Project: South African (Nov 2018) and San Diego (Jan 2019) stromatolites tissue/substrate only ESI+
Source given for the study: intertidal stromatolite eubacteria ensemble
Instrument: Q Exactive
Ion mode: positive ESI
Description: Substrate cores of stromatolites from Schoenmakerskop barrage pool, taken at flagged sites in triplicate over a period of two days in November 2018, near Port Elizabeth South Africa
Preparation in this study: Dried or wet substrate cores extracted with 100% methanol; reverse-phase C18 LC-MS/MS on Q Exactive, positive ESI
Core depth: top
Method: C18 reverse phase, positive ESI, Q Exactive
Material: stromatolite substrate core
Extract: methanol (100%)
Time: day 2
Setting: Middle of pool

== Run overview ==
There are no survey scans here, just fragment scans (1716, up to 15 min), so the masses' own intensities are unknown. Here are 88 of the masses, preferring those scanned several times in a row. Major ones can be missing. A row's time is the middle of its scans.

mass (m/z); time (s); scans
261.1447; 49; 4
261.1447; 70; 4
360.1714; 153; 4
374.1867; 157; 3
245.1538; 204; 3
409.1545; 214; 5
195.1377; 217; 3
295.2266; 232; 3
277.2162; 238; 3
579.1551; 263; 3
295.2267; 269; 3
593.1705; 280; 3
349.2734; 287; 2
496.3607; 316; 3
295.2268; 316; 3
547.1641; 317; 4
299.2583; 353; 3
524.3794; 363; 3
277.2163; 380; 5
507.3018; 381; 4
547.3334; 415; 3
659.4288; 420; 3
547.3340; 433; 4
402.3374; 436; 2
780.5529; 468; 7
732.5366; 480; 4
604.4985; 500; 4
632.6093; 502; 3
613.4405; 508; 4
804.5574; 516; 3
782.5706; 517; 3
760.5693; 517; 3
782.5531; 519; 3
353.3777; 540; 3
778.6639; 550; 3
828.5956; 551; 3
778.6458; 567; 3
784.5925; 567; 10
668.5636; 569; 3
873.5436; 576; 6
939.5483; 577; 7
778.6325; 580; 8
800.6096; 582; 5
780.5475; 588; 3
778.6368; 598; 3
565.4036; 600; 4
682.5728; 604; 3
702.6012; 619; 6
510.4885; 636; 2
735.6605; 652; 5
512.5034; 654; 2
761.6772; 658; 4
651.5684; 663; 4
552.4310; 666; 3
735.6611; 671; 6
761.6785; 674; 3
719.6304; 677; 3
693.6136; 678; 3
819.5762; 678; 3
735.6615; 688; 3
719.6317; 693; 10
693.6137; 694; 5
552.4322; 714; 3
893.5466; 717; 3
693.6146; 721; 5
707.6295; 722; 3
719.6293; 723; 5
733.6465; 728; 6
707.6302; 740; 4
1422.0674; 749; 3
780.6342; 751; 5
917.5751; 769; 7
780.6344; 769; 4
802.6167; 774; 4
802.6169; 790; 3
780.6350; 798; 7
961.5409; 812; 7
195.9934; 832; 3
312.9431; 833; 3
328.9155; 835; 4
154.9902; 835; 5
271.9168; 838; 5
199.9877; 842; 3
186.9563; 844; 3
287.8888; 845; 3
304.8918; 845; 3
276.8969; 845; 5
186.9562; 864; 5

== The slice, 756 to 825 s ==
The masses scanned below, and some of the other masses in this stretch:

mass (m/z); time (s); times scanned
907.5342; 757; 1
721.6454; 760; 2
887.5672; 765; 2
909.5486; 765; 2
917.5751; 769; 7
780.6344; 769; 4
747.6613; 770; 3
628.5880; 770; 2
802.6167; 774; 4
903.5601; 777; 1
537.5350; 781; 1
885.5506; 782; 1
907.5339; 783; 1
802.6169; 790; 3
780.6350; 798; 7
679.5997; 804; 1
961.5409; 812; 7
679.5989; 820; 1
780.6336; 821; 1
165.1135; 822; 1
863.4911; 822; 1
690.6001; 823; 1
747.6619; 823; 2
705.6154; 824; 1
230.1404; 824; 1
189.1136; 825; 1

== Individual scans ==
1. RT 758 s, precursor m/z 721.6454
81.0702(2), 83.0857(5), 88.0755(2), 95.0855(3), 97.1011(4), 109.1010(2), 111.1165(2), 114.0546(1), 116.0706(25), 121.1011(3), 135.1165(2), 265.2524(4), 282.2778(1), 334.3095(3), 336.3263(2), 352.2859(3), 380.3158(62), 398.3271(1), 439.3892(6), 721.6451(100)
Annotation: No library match. Tentative formulas, best first: C44H85N2O5+, score 0.62. Assuming C44H85N2O5+: assigned product ions: 439.3892 C26H51N2O3+, 380.3158 C23H42NO3+, 352.2859 C21H38NO3+, 334.3095 C22H40NO+, 265.2524 C18H33O+, 121.1011 C9H13+, 116.0706 C5H10NO2+, 97.1011 C7H13+, 95.0855 C7H11+, 83.0857 C6H11+.

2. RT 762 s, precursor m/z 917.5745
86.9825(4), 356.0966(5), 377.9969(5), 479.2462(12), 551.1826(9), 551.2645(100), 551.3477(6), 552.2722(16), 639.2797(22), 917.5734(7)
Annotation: Best ion formula, uncertain: C56H77N4O7+.
Possible structures for C56H76N4O7 [M+H]+ (probability):
- C=Cc1c(C)c2cc3nc(c4c5nc(cc6[nH]c(cc1[nH]2)c(C)c6CC)C(C)=C5C(=O)OC4(OC)C(=O)OC)C(CCC(=O)OCC=C(C)CCCC(C)CCCC(C)CCCC(C)C)C3C: 17%
- C=Cc1c2[nH]c(c1C)C=C1N=C(C(=C(O)C(=O)OC)C3=NC(=CC4=NC(=C2)C(C)=C4CC)C(C)=C3C(=O)OC)C(CCC(=O)OCC=C(C)CCCC(C)CCCC(C)CCCC(C)C)C1C: 6%
- other: 77%
Peak assignments:
- 917.5734 C56H77N4O7+ (precursor)
- 639.2797 C36H39N4O7+
- 551.3477 C33H47N2O5+
- 551.2645 C33H35N4O4+
- 551.1826 C32H27N2O7+

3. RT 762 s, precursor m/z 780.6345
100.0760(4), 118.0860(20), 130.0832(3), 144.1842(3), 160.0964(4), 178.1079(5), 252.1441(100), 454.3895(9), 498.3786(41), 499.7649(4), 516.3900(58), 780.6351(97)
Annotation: Best ion formula, uncertain: C46H86NO8+.
Peak assignments:
- 780.6351 C46H86NO8+ (precursor)
- 516.3900 C28H54NO7+
- 498.3786 C28H52NO6+
- 454.3895 C27H52NO4+
- 252.1441 C10H22NO6+
- 178.1079 C7H16NO4+
- 118.0860 C5H12NO2+

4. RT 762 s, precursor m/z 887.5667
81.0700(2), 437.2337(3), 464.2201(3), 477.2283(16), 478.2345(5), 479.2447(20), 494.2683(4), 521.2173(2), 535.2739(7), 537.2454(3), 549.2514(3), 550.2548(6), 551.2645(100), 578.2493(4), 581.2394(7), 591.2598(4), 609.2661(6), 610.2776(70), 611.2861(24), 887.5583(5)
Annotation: C55H75N4O6+; most likely C55H74N4O6 as [M+H]+. No structure assigned. Likely class: Tetrapyrroles and derivatives.
Peak assignments:
- 887.5583 C55H75N4O6+ (precursor)
- 611.2861 C35H39N4O6+
- 610.2776 C35H38N4O6+•
- 581.2394 C33H33N4O6+
- 551.2645 C33H35N4O4+
- 494.2683 C33H36NO3+

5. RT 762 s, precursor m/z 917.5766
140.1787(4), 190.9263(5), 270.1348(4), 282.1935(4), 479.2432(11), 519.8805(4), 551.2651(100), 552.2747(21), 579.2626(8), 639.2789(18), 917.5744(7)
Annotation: Best ion formula, uncertain: C56H77N4O7+.
Possible structures for C56H76N4O7 [M+H]+ (probability):
- C=Cc1c(C)c2cc3nc(c4c5nc(cc6[nH]c(cc1[nH]2)c(C)c6CC)C(C)=C5C(=O)OC4(OC)C(=O)OC)C(CCC(=O)OCC=C(C)CCCC(C)CCCC(C)CCCC(C)C)C3C: 17%
- C=Cc1c2[nH]c(c1C)C=C1N=C(C(=C(O)C(=O)OC)C3=NC(=CC4=NC(=C2)C(C)=C4CC)C(C)=C3C(=O)OC)C(CCC(=O)OCC=C(C)CCCC(C)CCCC(C)CCCC(C)C)C1C: 6%
- other: 77%
Peak assignments:
- 917.5744 C56H77N4O7+ (precursor)
- 639.2789 C36H39N4O7+
- 552.2747 C35H38NO5+
- 551.2651 C33H35N4O4+

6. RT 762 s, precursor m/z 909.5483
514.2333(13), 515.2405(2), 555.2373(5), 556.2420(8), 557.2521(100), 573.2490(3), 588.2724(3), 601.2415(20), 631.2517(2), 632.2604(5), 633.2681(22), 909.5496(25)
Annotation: Best ion formula, uncertain: C55H74N4NaO6+. A better scan would help confirm this.
Peak assignments:
- 909.5496 C55H74N4NaO6+ (precursor)
- 601.2415 C34H34N4NaO5+
- 557.2521 C33H34N4NaO3+

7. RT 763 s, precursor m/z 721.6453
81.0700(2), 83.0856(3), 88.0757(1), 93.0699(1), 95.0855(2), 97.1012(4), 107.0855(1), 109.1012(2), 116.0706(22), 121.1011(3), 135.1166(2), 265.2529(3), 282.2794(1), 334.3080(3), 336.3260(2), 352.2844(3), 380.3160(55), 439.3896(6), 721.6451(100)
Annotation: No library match. Tentative formulas, best first: C44H85N2O5+, score 0.63. Assuming C44H85N2O5+: fragments: 439.3896 C26H51N2O3+, 380.3160 C23H42NO3+, 352.2844 C21H38NO3+, 265.2529 C18H33O+, 121.1011 C9H13+, 116.0706 C5H10NO2+, 97.1012 C7H13+, 95.0855 C7H11+, 83.0856 C6H11+, 81.0700 C6H9+.

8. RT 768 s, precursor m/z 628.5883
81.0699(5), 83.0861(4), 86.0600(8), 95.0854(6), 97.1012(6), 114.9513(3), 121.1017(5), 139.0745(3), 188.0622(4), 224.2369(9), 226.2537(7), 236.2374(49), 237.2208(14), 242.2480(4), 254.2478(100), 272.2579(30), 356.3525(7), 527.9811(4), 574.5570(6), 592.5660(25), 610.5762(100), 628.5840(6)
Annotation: C38H78NO5+; most likely C38H77NO5 as [M+H]+. No structure assigned.
Peak assignments:
- 628.5840 C38H78NO5+ (precursor)
- 610.5762 C38H76NO4+ (loss of H2O)
- 592.5660 C38H74NO3+ (loss of 2 H2O)
- 574.5570 C38H72NO2+ (loss of 3 H2O)
- 356.3525 C22H46NO2+
- 272.2579 C16H34NO2+
- 254.2478 C16H32NO+
- 242.2480 C15H32NO+
- 237.2208 C16H29O+
- 236.2374 C16H30N+
- 226.2537 C15H32N+
- 224.2369 C15H30N+
- 121.1017 C9H13+
- 97.1012 C7H13+
- 95.0854 C7H11+
- 86.0600 C4H8NO+
- 83.0861 C6H11+
- 81.0699 C6H9+

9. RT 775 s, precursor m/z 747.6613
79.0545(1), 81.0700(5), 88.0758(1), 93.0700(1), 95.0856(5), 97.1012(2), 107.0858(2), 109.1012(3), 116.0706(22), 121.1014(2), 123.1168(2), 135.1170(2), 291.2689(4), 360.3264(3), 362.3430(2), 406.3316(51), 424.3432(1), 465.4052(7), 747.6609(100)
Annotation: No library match. Tentative formulas, best first: C46H87N2O5+, score 0.43. By mass alone: 116.0706 C5H10NO2+, 109.1012 C8H13+, 95.0856 C7H11+, 81.0700 C6H9+.

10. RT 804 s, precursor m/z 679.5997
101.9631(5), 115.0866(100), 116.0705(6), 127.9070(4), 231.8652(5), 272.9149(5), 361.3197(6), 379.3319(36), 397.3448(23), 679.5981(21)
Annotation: C41H79N2O5+; most likely C41H78N2O5 as [M+H]+. No structure assigned. Likely class: Carboxylic acids and derivatives.
Possible structures for C41H78N2O5 [M+H]+ (probability):
- CCCCCCCCC=CCCCCCCCC(=O)OC(CCCCCCCCCCCCCCC)CC(=O)NC(CCCN)C(=O)O (in silico): 10%
- CCCCCCCCC=CCCCCCCCC(=O)OC(CCCCCCCCC)CCCCCCCC(=O)NC(CCCN)C(=O)O: 10%
- other: 80%
Peak assignments:
- 679.5981 C41H79N2O5+ (precursor)
- 379.3319 C23H43N2O2+
- 361.3197 C23H41N2O+
- 116.0705 C5H10NO2+
- 115.0866 C5H11N2O+

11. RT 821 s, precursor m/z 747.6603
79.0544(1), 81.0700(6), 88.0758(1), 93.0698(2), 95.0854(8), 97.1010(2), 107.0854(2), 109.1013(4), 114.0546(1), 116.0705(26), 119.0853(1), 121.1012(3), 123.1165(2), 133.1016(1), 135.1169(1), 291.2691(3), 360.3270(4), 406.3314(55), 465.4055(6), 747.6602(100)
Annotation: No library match. Tentative formulas, best first: C46H87N2O5+, score 0.44. By mass alone: 121.1012 C9H13+, 116.0705 C5H10NO2+, 109.1013 C8H13+, 95.0854 C7H11+, 81.0700 C6H9+.

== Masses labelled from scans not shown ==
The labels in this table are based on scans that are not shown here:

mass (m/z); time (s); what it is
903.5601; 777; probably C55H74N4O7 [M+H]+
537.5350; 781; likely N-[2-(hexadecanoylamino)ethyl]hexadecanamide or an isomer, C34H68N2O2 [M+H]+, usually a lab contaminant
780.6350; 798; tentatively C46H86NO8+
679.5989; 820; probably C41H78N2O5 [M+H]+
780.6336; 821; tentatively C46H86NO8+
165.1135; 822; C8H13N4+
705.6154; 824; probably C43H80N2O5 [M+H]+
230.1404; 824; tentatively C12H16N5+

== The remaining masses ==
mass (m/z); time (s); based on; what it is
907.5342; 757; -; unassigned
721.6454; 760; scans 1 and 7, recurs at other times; unassigned (perhaps background, or a peak's tail)
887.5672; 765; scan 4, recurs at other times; probably C55H74N4O6 [M+H]+ (perhaps background, or a peak's tail)
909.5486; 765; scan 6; tentatively C55H74N4NaO6+
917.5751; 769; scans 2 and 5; tentatively C56H77N4O7+
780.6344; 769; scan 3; tentatively C46H86NO8+
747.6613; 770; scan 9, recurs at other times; unassigned (perhaps background, or a peak's tail)
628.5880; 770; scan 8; probably C38H77NO5 [M+H]+
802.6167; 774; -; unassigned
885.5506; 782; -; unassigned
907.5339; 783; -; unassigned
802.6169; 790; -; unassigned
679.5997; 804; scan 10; probably C41H78N2O5 [M+H]+
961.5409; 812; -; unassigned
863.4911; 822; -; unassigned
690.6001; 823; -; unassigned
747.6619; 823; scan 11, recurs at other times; unassigned (perhaps background, or a peak's tail)
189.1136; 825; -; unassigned